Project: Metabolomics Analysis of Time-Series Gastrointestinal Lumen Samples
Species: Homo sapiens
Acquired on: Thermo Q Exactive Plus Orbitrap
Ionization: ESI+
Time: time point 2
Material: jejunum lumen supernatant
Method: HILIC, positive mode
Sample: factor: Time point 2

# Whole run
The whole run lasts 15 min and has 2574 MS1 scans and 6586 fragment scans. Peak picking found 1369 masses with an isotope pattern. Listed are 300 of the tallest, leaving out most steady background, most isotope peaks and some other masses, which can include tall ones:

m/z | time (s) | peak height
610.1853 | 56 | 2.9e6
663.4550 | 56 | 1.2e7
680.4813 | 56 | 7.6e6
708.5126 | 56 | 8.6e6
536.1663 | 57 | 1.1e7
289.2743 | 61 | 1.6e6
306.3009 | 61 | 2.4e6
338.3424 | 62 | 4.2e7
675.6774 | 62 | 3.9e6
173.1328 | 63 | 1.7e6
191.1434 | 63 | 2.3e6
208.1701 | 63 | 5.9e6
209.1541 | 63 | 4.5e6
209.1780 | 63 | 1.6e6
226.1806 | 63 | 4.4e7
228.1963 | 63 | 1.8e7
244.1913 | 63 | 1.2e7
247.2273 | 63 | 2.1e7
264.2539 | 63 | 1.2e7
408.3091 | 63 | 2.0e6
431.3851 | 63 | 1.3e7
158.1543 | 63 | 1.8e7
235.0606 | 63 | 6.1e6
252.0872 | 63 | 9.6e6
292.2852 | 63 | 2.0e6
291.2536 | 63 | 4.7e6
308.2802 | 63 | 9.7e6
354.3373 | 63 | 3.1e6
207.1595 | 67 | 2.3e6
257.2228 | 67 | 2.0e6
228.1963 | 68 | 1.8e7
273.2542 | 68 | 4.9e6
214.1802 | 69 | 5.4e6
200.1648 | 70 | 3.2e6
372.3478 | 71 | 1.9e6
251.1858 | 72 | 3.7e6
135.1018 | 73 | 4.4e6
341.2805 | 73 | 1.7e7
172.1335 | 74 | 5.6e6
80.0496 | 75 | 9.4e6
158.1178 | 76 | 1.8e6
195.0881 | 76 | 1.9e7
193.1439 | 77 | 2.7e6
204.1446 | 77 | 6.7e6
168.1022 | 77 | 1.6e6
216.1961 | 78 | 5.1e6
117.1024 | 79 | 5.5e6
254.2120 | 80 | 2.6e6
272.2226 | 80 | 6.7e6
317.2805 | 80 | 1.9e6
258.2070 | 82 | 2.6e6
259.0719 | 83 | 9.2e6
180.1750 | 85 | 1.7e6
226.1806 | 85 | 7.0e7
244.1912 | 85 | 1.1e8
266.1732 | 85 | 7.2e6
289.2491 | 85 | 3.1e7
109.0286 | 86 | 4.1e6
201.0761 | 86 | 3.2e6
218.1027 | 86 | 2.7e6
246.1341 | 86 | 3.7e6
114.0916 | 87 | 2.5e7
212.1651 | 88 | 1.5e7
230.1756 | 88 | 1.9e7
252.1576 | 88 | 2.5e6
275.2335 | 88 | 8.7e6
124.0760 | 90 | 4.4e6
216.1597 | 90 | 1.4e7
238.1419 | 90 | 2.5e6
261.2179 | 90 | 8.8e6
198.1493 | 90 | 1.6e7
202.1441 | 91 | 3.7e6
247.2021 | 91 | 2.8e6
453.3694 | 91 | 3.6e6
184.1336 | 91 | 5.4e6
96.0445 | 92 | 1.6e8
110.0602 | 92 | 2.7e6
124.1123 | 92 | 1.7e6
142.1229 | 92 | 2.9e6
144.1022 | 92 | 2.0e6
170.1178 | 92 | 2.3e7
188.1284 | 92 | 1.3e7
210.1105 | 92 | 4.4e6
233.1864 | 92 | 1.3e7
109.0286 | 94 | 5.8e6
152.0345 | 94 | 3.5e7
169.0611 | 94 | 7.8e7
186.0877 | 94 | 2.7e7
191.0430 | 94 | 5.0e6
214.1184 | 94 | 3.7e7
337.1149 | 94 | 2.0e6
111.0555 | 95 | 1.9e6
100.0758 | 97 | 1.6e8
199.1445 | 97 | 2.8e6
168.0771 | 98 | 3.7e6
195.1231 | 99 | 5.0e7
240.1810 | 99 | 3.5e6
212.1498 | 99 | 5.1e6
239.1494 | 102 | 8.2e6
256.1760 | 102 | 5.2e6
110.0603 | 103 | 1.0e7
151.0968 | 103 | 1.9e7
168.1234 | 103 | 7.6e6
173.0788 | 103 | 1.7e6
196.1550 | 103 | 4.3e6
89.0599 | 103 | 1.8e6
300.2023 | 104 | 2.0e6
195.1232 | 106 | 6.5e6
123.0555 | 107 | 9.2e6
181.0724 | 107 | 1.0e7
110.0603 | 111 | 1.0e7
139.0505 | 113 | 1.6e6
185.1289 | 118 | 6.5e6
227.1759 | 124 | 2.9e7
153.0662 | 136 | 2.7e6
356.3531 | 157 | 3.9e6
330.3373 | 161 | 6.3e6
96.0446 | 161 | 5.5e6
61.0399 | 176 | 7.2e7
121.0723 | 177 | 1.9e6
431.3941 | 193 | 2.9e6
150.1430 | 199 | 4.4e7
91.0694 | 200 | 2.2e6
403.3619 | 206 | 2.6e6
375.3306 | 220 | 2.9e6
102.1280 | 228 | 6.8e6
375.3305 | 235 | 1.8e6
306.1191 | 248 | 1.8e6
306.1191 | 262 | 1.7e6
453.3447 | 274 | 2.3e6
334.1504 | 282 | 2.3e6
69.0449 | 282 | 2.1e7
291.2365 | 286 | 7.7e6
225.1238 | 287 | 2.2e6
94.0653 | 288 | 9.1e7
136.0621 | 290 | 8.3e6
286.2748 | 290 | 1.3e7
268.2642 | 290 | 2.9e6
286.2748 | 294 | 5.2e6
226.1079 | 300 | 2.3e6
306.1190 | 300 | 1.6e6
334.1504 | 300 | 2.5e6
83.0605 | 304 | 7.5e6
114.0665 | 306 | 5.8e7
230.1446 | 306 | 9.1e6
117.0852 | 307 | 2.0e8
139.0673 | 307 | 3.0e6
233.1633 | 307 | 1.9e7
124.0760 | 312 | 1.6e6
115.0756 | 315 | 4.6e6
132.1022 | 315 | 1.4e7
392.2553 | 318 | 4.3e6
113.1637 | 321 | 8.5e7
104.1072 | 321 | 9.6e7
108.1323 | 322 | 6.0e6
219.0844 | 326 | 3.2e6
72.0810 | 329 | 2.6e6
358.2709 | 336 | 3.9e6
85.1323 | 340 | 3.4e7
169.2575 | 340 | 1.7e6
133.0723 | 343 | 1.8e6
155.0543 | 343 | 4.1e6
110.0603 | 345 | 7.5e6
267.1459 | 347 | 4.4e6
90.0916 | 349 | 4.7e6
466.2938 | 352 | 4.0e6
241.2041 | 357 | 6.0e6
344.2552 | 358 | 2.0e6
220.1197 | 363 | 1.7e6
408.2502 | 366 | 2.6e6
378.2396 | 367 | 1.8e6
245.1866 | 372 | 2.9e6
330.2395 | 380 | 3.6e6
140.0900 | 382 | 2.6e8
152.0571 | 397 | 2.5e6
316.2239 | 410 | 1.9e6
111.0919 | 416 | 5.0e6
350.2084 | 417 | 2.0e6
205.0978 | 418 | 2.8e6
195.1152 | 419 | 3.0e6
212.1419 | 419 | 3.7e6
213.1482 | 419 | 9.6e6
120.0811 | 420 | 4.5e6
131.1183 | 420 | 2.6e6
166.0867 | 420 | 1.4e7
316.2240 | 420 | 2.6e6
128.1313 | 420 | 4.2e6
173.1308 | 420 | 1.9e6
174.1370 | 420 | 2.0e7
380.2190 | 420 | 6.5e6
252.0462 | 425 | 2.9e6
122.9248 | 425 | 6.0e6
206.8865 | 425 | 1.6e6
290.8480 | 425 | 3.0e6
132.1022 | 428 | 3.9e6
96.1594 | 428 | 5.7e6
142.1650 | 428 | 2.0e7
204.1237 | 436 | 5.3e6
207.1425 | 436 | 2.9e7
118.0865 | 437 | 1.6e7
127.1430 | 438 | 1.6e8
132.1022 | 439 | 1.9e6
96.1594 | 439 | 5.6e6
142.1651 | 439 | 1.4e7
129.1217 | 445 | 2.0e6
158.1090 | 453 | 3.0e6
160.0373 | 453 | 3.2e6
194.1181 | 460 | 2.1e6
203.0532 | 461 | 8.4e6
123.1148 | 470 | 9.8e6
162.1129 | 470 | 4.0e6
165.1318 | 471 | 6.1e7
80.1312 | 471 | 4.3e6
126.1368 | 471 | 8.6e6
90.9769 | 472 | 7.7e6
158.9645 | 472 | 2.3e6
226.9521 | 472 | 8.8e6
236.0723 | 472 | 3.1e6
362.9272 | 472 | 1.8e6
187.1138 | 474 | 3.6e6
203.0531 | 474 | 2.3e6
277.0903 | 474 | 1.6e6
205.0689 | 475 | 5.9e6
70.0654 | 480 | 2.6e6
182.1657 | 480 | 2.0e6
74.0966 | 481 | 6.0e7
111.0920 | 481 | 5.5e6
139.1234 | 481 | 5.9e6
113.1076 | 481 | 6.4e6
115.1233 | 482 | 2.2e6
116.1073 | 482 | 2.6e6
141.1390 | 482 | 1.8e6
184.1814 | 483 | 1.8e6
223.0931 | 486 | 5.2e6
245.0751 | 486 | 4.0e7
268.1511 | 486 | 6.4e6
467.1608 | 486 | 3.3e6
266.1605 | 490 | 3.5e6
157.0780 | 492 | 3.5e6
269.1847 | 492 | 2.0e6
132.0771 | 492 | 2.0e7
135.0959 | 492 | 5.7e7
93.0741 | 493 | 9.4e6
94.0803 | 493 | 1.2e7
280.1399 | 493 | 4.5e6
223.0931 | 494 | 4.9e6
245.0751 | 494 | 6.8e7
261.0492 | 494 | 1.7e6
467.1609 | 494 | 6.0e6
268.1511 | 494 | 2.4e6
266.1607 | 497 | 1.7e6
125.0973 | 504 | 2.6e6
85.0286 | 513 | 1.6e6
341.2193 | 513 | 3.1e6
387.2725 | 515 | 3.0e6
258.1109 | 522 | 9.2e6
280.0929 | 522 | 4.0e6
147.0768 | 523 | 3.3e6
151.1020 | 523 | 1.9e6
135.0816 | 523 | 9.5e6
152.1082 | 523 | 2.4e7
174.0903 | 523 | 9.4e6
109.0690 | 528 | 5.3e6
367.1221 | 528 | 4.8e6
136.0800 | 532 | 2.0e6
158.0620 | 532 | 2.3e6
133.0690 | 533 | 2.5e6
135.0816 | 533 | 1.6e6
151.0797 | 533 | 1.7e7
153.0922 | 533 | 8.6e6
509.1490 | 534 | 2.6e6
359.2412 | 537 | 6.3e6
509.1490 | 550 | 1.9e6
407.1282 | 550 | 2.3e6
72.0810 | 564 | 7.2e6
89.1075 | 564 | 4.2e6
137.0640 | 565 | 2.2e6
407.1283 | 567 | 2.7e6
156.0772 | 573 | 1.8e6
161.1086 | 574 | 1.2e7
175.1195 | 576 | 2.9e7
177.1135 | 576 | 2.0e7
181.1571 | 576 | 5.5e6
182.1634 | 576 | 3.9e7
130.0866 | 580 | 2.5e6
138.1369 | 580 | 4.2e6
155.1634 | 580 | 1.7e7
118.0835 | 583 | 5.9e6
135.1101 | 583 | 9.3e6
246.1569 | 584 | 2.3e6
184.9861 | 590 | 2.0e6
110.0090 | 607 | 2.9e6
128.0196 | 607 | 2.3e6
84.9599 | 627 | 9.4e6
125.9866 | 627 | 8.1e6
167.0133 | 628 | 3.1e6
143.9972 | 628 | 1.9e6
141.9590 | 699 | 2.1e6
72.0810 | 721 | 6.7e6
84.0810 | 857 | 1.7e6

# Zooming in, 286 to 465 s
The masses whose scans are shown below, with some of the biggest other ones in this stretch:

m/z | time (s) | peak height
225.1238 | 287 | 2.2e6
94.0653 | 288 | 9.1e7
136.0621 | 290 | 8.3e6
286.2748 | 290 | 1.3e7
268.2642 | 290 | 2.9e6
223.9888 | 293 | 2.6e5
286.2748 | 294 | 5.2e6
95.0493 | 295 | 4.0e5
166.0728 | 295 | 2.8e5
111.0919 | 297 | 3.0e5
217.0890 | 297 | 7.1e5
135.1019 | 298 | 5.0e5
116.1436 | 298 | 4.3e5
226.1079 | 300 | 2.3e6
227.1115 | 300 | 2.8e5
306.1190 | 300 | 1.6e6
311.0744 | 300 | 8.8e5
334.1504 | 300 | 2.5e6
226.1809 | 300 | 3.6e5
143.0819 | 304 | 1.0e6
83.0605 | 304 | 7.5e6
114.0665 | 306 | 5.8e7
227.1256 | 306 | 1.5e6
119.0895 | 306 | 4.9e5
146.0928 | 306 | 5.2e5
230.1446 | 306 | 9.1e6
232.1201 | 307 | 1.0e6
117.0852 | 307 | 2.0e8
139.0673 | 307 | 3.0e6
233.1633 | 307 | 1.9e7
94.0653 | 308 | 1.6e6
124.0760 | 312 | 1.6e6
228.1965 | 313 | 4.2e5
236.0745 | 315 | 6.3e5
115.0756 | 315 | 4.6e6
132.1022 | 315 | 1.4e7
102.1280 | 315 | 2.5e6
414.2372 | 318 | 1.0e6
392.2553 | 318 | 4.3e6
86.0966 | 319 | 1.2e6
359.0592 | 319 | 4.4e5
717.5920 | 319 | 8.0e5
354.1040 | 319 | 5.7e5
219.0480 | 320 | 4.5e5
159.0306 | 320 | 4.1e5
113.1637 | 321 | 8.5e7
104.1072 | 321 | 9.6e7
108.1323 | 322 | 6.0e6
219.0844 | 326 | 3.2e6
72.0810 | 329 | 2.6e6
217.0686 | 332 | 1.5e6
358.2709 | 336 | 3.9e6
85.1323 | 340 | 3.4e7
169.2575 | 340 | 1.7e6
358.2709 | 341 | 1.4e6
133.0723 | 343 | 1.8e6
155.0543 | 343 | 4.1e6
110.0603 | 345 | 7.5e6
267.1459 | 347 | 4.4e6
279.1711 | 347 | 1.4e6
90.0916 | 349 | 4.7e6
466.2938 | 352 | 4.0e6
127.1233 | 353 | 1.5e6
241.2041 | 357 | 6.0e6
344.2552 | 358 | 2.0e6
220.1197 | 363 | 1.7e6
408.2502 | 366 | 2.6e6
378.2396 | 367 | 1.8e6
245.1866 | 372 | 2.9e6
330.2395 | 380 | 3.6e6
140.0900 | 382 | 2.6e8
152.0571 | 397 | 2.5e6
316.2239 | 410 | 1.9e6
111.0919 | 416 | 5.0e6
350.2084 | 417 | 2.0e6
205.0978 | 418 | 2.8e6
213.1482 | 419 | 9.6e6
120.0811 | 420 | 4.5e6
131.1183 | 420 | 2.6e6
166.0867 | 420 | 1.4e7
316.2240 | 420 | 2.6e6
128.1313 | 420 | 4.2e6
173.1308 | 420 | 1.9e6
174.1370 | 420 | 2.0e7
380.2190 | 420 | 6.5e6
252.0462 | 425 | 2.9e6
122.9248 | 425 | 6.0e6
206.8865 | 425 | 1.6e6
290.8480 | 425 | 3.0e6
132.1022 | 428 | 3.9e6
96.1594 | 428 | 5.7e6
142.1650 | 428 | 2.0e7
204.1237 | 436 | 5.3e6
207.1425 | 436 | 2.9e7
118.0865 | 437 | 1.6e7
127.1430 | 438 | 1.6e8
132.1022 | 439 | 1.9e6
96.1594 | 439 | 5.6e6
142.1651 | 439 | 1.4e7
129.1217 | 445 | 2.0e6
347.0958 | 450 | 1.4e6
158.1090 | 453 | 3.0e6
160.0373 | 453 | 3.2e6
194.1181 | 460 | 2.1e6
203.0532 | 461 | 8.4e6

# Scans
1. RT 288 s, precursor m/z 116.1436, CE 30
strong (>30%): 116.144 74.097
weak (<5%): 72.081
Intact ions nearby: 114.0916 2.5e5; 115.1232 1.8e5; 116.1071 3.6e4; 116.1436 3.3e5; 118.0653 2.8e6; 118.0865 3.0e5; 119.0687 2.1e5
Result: C7H18N+; most likely C7H17N as [M+H]+. No structure assigned. Estimated probability 0.89. Class: Organonitrogen compounds. A better scan would help confirm this.
Assigned peaks: 116.144 C7H18N+ (precursor); 74.097 C4H12N+ (loss of C3H6); 72.081 C4H10N+ (loss of C3H8)
Structure candidates for C7H17N [M+H]+, most likely first: Tuaminoheptane, CCCCCC(C)N 0.29; CCCN(CC)CC 0.18; N-methyl-N-propylpropan-1-amine, CCCN(C)CCC 0.04; N-methyl-N-propan-2-ylpropan-1-amine, CCCN(C)C(C)C 0.04; none of these 0.45

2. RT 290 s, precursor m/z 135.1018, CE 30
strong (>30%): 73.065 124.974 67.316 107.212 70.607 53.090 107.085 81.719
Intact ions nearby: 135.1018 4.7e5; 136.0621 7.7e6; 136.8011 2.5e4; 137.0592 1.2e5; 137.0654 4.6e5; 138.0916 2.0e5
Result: C6H15O3+; most likely C6H14O3 as [M+H]+. No structure assigned. Much of the strong signal is not assigned to this ion.

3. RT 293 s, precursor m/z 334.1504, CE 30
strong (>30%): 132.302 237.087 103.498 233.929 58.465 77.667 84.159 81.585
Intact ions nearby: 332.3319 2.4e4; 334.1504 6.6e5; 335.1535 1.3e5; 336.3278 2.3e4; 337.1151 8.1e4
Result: Tentative composition C14H24NO8+. A better scan would help confirm this. Much of the strong signal is not assigned to this ion.

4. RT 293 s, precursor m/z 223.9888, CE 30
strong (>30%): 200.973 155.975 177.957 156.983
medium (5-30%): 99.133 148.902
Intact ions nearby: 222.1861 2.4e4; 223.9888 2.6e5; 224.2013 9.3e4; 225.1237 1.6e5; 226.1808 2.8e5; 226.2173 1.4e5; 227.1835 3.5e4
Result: Reads as inorganic or metal-containing ion. Estimated probability 0.80.

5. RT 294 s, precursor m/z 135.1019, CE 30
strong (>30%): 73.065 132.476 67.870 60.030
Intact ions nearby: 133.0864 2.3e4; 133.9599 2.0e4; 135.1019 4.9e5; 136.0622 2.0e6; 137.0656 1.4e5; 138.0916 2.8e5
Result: Composition C6H15O3+; not identified further. A better scan would help confirm this. Much of the strong signal is not assigned to this ion.

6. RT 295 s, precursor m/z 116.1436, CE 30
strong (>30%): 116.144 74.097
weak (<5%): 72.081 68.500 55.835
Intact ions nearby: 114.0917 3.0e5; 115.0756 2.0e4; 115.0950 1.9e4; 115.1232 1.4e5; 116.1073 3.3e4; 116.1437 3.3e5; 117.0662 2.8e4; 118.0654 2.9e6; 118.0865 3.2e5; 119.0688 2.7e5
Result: C7H18N+; most likely C7H17N as [M+H]+. No structure assigned. Estimated probability 0.77. Class: Organonitrogen compounds.
Assigned peaks: 116.144 C7H18N+ (precursor); 74.097 C4H12N+ (loss of C3H6); 72.081 C4H10N+ (loss of C3H8)
Structure candidates for C7H17N [M+H]+, most likely first: Tuaminoheptane, CCCCCC(C)N 0.14; CCCN(CC)CC 0.14; methanidyl(dipropyl)azanium, [CH2-][NH+](CCC)CCC 0.10; none of these 0.62

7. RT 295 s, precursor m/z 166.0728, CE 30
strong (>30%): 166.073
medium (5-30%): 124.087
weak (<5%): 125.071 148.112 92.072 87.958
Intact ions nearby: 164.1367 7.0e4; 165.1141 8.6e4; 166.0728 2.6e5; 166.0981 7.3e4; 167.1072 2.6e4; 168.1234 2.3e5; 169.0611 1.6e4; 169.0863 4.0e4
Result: By mass alone: 125.071 C6H9N2O+. Formula: undetermined. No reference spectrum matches.

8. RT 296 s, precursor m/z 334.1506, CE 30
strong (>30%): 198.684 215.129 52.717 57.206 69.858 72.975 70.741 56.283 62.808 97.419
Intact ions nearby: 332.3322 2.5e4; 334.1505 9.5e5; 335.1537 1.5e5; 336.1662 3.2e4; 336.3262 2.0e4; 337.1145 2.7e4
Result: Tentative composition C14H24NO8+. A better scan would help confirm this. Much of the strong signal is not assigned to this ion.

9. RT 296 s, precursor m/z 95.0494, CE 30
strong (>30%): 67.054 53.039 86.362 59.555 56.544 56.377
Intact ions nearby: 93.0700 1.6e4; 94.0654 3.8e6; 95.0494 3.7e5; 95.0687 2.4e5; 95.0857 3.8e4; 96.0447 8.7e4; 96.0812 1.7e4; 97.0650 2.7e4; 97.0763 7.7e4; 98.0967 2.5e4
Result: C6H7O+; most likely C6H6O as [M+H]+. No structure assigned.

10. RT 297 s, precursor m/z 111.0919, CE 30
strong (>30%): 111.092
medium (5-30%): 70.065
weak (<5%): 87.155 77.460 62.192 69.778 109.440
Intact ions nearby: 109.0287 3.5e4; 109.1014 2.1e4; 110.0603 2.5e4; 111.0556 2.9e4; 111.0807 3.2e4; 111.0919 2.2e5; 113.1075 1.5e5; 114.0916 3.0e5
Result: Composition C6H11N2+; not identified further. A better scan would help confirm this. Estimated probability 0.98.
Assigned peaks: 111.092 C6H11N2+ (precursor); 70.065 C4H8N+ (loss of C2H3N)

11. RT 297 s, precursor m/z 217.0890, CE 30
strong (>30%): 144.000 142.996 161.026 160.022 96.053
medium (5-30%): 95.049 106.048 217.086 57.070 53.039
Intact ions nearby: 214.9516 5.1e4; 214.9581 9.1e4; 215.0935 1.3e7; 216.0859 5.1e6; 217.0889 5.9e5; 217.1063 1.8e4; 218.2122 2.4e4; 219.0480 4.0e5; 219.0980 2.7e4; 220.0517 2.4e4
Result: Reads as magnesium adduct ion (MgC4H16N3O4Na+). Estimated probability 0.55.

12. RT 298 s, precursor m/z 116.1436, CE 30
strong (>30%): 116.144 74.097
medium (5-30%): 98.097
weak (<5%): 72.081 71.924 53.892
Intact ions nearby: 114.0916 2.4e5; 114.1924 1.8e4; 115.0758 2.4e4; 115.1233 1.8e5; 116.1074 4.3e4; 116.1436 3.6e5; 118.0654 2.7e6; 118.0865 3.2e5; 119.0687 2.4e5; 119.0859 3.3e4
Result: C7H18N+; most likely C7H17N as [M+H]+. No structure assigned. Estimated probability 0.93. Class: Organonitrogen compounds.
Assigned peaks: 116.144 C7H18N+ (precursor); 74.097 C4H12N+ (loss of C3H6); 72.081 C4H10N+ (loss of C3H8)
Structure candidates for C7H17N [M+H]+, most likely first: N-methyl-N-propylpropan-1-amine, CCCN(C)CCC 0.07; CCCN(CC)CC 0.04; none of these 0.89

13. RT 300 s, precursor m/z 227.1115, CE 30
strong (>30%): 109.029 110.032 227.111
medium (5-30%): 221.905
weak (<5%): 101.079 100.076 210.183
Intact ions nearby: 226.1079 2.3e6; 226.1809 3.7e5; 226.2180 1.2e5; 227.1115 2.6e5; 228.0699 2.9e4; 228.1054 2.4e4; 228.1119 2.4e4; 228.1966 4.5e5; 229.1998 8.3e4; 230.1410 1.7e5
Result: Composition C11H16NO4+; not identified further. What was isolated is the M+1 isotope of that ion. Estimated probability 0.98.

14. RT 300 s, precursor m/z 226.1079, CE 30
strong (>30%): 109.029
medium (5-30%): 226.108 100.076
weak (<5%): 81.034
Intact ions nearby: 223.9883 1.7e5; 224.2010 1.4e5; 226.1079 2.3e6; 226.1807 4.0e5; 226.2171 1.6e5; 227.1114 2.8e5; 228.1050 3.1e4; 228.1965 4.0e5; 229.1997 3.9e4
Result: C11H16NO4+; most likely C11H15NO4 as [M+H]+. No structure assigned. Estimated probability 0.91.
Assigned peaks: 226.108 C11H16NO4+ (precursor); 109.029 C6H5O2+; 100.076 C5H10NO+
Structure candidates for C11H15NO4 [M+H]+, most likely first: Cc1cc(C(=O)N2CCOC(CO)C2)co1 0.23; Cc1cc(C(=O)N2CCOCC2CO)co1 0.04; none of these 0.73

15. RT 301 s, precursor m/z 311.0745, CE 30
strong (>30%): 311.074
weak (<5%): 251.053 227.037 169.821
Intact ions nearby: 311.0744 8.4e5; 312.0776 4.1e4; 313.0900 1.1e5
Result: Composition C12H16NaO8+; not identified further. Estimated probability 0.93.
Assigned peaks: 311.074 C12H16NaO8+ (precursor); 251.053 C10H12NaO6+ (loss of C2H4O2)
Structure candidates for C12H16O8 [M+Na]+, most likely first: CC(=O)OC1C2COC(O2)C(OC(C)=O)C1OC(C)=O 0.08; CC(=O)OCC1OC2OC2C(OC(C)=O)C1OC(C)=O 0.05; none of these 0.87

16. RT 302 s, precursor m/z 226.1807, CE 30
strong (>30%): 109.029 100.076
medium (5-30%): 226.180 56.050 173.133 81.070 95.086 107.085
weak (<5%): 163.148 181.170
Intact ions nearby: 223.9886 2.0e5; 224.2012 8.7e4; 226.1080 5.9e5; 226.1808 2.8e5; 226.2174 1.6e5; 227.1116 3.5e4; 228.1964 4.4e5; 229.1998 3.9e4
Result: Tentative composition C13H24NO2+. Estimated probability 0.58. The spectrum may be mixed.
Assigned peaks: 226.180 C13H24NO2+ (precursor); 173.133 C13H17+ (loss of 2 H2O + NH3); 163.148 C12H19+ (loss of CH5NO2); 109.029 C6H5O2+; 107.085 C8H11+; 100.076 C5H10NO+; 95.086 C7H11+; 81.070 C6H9+; 56.050 C3H6N+

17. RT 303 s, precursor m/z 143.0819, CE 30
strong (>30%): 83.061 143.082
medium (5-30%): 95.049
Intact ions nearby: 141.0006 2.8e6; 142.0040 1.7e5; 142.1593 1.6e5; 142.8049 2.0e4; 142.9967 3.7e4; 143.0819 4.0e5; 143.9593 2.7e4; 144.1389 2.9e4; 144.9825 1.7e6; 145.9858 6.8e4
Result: Composition C6H11N2O2+; not identified further. Estimated probability 0.98. Class: Carboxylic acids and derivatives.
Assigned peaks: 143.082 C6H11N2O2+ (precursor); 83.061 C4H7N2+ (loss of C2H4O2)

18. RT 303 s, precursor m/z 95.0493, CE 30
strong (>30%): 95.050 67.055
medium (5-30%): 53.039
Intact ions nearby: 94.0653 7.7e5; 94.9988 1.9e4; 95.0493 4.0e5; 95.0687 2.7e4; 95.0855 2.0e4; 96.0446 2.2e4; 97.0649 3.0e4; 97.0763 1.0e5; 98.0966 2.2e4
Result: C6H7O+; most likely C6H6O as [M+H]+. No structure assigned. Estimated probability 0.86.
Assigned peaks: 95.050 C6H7O+ (precursor); 67.055 C5H7+ (loss of CO); 53.039 C4H5+ (loss of C2H2O)
Structure candidates for C6H6O [M+H]+, most likely first: Phenol, Oc1ccccc1 0.41; bicyclo[2.2.0]hex-5-en-2-one, O=C1CC2C=CC12 0.04; none of these 0.55

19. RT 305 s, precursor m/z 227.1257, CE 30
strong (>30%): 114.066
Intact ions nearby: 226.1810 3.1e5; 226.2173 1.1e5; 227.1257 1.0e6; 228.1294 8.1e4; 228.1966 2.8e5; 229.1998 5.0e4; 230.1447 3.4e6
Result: Composition C8H15N6O2+; not identified further. Estimated probability 0.99.
Assigned peaks: 114.066 C4H8N3O+

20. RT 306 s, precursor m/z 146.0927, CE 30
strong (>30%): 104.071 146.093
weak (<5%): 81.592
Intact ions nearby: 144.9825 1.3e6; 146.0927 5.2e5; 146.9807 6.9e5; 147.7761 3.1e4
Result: Composition C5H12N3O2+; not identified further. This ion alone may not settle the call. Estimated probability 0.98.
Assigned peaks: 146.093 C5H12N3O2+ (precursor); 104.071 C4H10NO2+ (loss of CH2N2)

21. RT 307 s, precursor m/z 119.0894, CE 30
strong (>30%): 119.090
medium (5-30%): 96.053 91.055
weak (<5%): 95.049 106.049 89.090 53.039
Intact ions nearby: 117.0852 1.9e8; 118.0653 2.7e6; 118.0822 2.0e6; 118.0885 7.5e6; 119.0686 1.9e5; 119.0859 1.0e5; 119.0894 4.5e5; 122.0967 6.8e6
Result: Formula: undetermined. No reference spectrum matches.

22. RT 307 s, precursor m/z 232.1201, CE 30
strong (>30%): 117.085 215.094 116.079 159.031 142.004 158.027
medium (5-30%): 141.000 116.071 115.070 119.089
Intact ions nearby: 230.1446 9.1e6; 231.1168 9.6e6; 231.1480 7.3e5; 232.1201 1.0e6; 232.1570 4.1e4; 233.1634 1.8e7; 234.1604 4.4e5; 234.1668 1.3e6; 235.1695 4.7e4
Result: Neutral losses: NH3 to 215.094. Formula: undetermined. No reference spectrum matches.

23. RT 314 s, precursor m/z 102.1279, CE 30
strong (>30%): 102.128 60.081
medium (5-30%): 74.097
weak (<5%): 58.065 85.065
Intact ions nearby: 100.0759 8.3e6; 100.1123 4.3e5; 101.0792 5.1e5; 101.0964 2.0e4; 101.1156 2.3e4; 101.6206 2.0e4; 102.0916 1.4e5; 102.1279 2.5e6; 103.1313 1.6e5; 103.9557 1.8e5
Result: Composition C6H16N+; not identified further. Estimated probability 1.00. Class: Organonitrogen compounds.
Assigned peaks: 102.128 C6H16N+ (precursor); 74.097 C4H12N+ (loss of C2H4); 60.081 C3H10N+ (loss of C3H6); 58.065 C3H8N+ (loss of C3H8)

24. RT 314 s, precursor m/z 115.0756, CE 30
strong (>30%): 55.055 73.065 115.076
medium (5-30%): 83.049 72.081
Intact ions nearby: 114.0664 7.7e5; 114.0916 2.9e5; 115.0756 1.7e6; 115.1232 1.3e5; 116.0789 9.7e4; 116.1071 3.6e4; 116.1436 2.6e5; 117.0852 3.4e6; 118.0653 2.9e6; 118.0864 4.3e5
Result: Composition C6H11O2+; not identified further. Estimated probability 1.00.
Assigned peaks: 115.076 C6H11O2+ (precursor); 83.049 C5H7O+ (loss of CH4O); 73.065 C4H9O+ (loss of C2H2O); 55.055 C4H7+ (loss of C2H4O2)

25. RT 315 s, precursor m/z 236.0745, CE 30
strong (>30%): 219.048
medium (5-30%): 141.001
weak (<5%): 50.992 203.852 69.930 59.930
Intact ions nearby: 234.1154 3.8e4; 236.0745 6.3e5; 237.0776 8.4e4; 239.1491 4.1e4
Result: Composition C12H14NO2S+; not identified further. Estimated probability 0.93.
Assigned peaks: 219.048 C12H11O2S+ (loss of NH3); 141.001 C6H5O2S+ (loss of C6H9N)

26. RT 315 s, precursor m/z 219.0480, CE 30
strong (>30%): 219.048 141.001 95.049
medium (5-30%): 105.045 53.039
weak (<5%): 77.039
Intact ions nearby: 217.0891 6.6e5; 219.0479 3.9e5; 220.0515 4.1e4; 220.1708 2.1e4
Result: C12H11O2S+; most likely C12H10O2S as [M+H]+. No structure assigned. Estimated probability 1.00. Class: Benzene and substituted derivatives.
Assigned peaks: 219.048 C12H11O2S+ (precursor); 141.001 C6H5O2S+ (loss of C6H6); 95.049 C6H7O+; 77.039 C6H5+; 53.039 C4H5+
Structure candidates for C12H10O2S [M+H]+, most likely first: Diphenylsulfone, O=S(=O)(c1ccccc1)c1ccccc1 0.45; none of these 0.55

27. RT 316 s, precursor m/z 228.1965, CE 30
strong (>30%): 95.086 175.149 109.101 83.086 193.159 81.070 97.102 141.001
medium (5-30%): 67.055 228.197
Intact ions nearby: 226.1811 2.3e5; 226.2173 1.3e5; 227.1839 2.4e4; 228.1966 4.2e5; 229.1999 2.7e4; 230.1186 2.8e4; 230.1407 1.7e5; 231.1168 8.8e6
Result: Composition C13H26NO2+; not identified further. Estimated probability 1.00. Class: Fatty Acyls.
Assigned peaks: 228.197 C13H26NO2+ (precursor); 193.159 C13H21O+ (loss of H2O + NH3); 175.149 C13H19+ (loss of 2 H2O + NH3); 109.101 C8H13+; 97.102 C7H13+; 95.086 C7H11+; 83.086 C6H11+; 81.070 C6H9+; 67.055 C5H7+

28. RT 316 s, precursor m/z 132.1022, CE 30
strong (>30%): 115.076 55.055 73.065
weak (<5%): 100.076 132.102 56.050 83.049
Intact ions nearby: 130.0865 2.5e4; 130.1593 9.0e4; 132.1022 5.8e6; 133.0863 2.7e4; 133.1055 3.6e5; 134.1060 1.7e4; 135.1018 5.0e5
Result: Composition C6H14NO2+; not identified further. Estimated probability 1.00.
Assigned peaks: 132.102 C6H14NO2+ (precursor); 115.076 C6H11O2+ (loss of NH3); 100.076 C5H10NO+ (loss of CH4O); 73.065 C4H9O+ (loss of C2H5NO); 55.055 C4H7+ (loss of C2H7NO2)

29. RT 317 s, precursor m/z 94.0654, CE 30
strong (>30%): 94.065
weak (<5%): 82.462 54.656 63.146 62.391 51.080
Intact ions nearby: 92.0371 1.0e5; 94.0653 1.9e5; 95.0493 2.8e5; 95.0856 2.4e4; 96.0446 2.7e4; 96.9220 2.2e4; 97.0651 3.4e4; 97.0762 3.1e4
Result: Composition C6H8N+; not identified further. A better scan would help confirm this.

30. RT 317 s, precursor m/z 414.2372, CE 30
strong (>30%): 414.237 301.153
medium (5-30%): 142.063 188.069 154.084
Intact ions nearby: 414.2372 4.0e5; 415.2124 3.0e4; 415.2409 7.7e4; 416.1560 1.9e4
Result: Tentatively Phe-Leu-Ile, CCC(C)C(NC(=O)C(CC(C)C)NC(=O)C(N)Cc1ccccc1)C(=O)O or a related isomer (C21H33N3O4, [M+Na]+). Estimated probability 0.52. Class: Polypeptides.
Assigned peaks: 414.237 C21H33N3NaO4+ (precursor); 301.153 C15H22N2NaO3+; 188.069 C9H11NNaO2+; 154.084 C6H13NNaO2+; 142.063 C8H9NNa+

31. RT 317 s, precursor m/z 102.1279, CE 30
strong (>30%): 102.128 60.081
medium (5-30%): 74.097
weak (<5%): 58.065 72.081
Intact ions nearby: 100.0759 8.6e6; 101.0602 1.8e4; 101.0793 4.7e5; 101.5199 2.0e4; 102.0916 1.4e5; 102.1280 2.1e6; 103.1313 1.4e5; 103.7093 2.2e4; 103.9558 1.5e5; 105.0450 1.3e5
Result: Composition C6H16N+; not identified further. Estimated probability 1.00. Class: Organonitrogen compounds.
Assigned peaks: 102.128 C6H16N+ (precursor); 74.097 C4H12N+ (loss of C2H4); 60.081 C3H10N+ (loss of C3H6); 58.065 C3H8N+ (loss of C3H8)

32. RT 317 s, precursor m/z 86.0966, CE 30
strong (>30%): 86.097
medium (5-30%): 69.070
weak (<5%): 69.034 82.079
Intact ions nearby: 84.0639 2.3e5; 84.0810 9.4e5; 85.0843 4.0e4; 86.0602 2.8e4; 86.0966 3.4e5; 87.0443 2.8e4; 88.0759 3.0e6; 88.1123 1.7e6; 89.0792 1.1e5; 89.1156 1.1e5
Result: Composition C5H12N+; not identified further. Possibly formed in the source. Estimated probability 1.00.
Assigned peaks: 86.097 C5H12N+ (precursor); 69.070 C5H9+ (loss of NH3)

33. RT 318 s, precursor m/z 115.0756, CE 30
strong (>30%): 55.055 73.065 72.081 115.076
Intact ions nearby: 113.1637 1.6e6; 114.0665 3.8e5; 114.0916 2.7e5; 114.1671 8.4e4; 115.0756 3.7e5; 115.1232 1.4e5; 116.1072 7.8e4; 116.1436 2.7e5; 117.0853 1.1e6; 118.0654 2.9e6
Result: Appears at about the same time as scan 28, whose fragments include this mass, so it may be a piece broken off in the ion source. Without that clue: Composition C6H11O2+; not identified further. Estimated probability 0.99.
Assigned peaks: 115.076 C6H11O2+ (precursor); 73.065 C4H9O+ (loss of C2H2O); 55.055 C4H7+ (loss of C2H4O2)
Structure candidates for C6H10O2 [M+H]+, most likely first: 2-methoxypent-4-enal, C=CCC(C=O)OC 0.08; (2-methylcyclopropyl) acetate, CC(=O)OC1CC1C 0.06; 4-methoxypent-3-enal, COC(C)=CCC=O 0.04; none of these 0.82

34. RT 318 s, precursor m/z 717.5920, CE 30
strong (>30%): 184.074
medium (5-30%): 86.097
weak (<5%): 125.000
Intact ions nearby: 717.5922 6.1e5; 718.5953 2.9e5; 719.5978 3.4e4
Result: Level 3: SM 35:1;O2 | C40H81N2O6P | [M+H]+.
Assigned peaks: 184.074 C5H15NO4P+; 86.097 C5H12N+

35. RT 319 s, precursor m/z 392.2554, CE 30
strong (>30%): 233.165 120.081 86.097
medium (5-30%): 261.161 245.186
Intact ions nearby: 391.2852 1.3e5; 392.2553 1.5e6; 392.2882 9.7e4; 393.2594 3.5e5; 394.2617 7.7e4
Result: Elutes with scan 30, and together they fit one molecule, C21H33N3O4, as [M+Na]+ there and [M+H]+ here. Tentatively Phe-Leu-Ile, CCC(C)C(NC(=O)C(CC(C)C)NC(=O)C(N)Cc1ccccc1)C(=O)O or a related isomer (C21H33N3O4, [M+H]+). Estimated probability 0.52. Class: Polypeptides.
Assigned peaks: 261.161 C15H21N2O2+; 245.186 C12H25N2O3+; 233.165 C14H21N2O+; 120.081 C8H10N+; 86.097 C5H12N+

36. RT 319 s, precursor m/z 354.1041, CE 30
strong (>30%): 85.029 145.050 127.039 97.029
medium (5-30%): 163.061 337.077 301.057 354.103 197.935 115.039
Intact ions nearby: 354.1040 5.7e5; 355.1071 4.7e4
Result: Composition C12H20NO11+; not identified further. Estimated probability 0.97.
Assigned peaks: 354.103 C12H20NO11+ (precursor); 337.077 C12H17O11+ (loss of NH3); 301.057 C12H13O9+ (loss of 2 H2O + NH3); 163.061 C6H11O5+; 145.050 C6H9O4+; 127.039 C6H7O3+; 115.039 C5H7O3+; 97.029 C5H5O2+; 85.029 C4H5O2+

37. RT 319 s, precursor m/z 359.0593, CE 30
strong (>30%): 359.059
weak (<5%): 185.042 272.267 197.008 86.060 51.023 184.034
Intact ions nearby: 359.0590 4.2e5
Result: C12H16NaO11+; most likely C12H16O11 as [M+Na]+. No structure assigned. This ion alone may not settle the call. Estimated probability 0.89.
Assigned peaks: 359.059 C12H16NaO11+ (precursor); 197.008 C8H5O6+; 185.042 C6H10NaO5+; 51.023 C4H3+

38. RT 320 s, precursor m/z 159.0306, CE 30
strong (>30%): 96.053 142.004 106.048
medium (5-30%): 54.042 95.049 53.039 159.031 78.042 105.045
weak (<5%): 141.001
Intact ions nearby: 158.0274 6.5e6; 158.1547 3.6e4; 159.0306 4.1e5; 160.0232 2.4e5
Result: Neutral losses: NH3 to 142.004. By mass alone: 95.049 C6H7O+, 53.039 C4H5+. Formula: undetermined. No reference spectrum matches.

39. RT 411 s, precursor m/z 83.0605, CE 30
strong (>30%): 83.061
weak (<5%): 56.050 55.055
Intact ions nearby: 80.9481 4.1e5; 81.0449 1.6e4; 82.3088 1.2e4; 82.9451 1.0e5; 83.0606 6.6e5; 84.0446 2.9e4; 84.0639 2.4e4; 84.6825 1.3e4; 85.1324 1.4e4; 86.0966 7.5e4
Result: C4H7N2+; most likely C4H6N2 as [M+H]+. No structure assigned. Estimated probability 0.93.
Assigned peaks: 83.061 C4H7N2+ (precursor); 56.050 C3H6N+ (loss of HCN)
Structure candidates for C4H6N2 [M+H]+, most likely first: Fomepizole, Cc1cn[nH]c1 0.35; 4-methylimidazole, Cc1cnc[nH]1 0.05; N-methylpyrazole, Cn1cccn1 0.04; 5-methyl-1H-pyrazole, Cc1ccn[nH]1 0.03; 1-Methylimidazole, Cn1ccnc1 0.03; none of these 0.50

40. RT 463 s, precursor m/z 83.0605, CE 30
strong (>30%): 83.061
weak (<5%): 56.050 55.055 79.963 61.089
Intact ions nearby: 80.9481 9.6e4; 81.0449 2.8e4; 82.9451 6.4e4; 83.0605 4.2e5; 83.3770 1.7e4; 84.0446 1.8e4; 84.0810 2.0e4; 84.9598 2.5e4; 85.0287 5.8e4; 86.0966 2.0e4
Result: C4H7N2+; most likely C4H6N2 as [M+H]+. No structure assigned.

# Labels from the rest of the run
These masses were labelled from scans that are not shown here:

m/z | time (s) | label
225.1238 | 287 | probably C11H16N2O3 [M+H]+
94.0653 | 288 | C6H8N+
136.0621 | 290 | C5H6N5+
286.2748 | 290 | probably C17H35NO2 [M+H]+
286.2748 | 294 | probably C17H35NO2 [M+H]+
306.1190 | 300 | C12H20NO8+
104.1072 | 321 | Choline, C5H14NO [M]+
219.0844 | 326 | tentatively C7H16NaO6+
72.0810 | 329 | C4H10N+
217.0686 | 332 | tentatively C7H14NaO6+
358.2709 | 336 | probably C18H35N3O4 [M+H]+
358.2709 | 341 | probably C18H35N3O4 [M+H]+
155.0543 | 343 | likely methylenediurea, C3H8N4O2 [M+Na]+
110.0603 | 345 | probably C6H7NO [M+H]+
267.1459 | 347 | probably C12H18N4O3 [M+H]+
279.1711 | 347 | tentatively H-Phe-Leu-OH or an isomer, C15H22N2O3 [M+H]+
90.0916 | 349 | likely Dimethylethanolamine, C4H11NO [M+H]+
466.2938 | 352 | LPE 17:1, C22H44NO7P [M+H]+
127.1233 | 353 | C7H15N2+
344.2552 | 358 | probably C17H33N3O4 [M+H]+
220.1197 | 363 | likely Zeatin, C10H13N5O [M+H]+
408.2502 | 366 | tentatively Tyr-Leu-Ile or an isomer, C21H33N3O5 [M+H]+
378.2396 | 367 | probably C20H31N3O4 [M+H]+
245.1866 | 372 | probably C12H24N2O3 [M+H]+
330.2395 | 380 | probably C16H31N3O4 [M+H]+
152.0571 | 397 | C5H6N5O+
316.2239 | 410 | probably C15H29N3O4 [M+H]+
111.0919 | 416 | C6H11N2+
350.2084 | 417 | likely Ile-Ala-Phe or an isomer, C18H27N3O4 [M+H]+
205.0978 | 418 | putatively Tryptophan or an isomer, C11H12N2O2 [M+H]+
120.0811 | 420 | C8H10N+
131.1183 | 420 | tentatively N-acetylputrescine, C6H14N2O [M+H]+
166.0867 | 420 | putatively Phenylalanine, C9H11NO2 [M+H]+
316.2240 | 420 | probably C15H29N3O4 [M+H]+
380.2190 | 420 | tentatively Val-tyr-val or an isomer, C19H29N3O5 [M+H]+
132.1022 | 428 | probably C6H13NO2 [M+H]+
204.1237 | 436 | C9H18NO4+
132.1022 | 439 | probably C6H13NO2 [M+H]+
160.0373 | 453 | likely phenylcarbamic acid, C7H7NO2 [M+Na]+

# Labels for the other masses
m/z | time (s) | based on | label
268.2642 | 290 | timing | probably [M+H-H2O]+ of the molecule that gives 286.2748 (C17H35NO2)
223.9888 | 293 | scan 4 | probably an inorganic or metal-containing ion
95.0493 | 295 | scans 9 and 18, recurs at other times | probably C6H6O [M+H]+ (perhaps background, or a peak's tail)
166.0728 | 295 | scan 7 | not assigned
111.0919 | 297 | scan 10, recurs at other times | probably C6H11N2+ (perhaps background, or a peak's tail)
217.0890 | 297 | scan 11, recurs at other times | probably a magnesium adduct ion (perhaps background, or a peak's tail)
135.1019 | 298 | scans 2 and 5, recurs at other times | probably C6H14O3 [M+H]+ (the spectrum may be mixed) (perhaps background, or a peak's tail)
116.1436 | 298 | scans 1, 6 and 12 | probably C7H17N [M+H]+
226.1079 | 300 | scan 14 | probably C11H15NO4 [M+H]+
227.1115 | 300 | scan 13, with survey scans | probably an isotope peak of 226.1079
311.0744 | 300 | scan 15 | C12H16NaO8+
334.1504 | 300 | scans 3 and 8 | tentatively C14H24NO8+ (the spectrum may be mixed)
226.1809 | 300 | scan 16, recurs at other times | tentatively C13H24NO2+ (the spectrum may be mixed) (perhaps background, or a peak's tail)
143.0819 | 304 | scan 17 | C6H11N2O2+
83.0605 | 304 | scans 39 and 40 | probably C4H6N2 [M+H]+
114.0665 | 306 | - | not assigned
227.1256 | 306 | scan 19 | C8H15N6O2+
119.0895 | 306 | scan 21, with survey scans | probably an isotope peak of 117.0852
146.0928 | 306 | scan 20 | probably C5H12N3O2+
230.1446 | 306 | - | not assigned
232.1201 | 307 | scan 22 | not assigned
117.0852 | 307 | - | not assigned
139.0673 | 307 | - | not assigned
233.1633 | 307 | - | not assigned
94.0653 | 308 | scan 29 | probably C6H8N+
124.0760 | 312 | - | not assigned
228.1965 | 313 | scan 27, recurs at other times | C13H26NO2+ (perhaps background, or a peak's tail)
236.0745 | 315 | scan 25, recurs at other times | C12H14NO2S+ (perhaps background, or a peak's tail)
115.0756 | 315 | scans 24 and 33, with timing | C6H11O2+, probably an in-source fragment of the molecule that gives 132.1022 (C6H14NO2+)
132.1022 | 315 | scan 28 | C6H14NO2+
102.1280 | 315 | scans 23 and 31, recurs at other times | C6H16N+ (perhaps background, or a peak's tail)
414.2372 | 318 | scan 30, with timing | probably [M+Na]+ of the molecule that gives 392.2553 (tentatively Phe-Leu-Ile or an isomer)
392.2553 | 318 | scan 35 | tentatively Phe-Leu-Ile or an isomer, C21H33N3O4 [M+H]+
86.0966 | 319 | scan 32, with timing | C5H12N+, probably an in-source fragment of the molecule that gives 392.2553 (tentatively Phe-Leu-Ile or an isomer)
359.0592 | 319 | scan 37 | probably C12H16O11 [M+Na]+
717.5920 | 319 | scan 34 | SM 35:1;O2, C40H81N2O6P [M+H]+
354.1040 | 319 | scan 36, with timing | probably [M+NH4]+ of the molecule that gives 359.0592 (C12H16O11)
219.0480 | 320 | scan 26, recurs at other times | probably C12H10O2S [M+H]+ (perhaps background, or a peak's tail)
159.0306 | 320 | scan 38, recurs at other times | not assigned (perhaps background, or a peak's tail)
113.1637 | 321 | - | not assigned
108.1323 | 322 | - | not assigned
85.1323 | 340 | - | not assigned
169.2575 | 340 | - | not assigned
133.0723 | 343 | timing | probably [M+H]+ of the molecule that gives 155.0543 (likely methylenediurea)
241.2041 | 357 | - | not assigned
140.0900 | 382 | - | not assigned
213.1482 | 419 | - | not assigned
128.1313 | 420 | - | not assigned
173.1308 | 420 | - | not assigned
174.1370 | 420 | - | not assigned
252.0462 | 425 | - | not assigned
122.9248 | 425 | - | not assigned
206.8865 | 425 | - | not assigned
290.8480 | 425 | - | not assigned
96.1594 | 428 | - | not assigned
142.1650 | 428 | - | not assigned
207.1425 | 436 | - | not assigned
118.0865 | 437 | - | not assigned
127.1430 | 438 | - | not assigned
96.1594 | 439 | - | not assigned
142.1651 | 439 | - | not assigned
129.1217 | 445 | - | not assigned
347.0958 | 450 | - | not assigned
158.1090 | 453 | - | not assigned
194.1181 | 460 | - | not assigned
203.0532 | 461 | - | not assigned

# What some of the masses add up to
- At 290 s, 2 masses probably come from one molecule, C17H35NO2: 286.2748 [M+H]+ and 268.2642 [M+H-H2O]+.
- At 318 s, 3 masses probably come from one molecule, tentatively Phe-Leu-Ile or an isomer (C21H33N3O4): 392.2553 [M+H]+, 414.2372 [M+Na]+ and 86.0966 fragment.
- At 319 s, 2 masses probably come from one molecule, C12H16O11: 359.0592 [M+Na]+ and 354.1040 [M+NH4]+.
- At 343 s, 2 masses probably come from one molecule, likely methylenediurea (C3H8N4O2): 155.0543 [M+Na]+ and 133.0723 [M+H]+.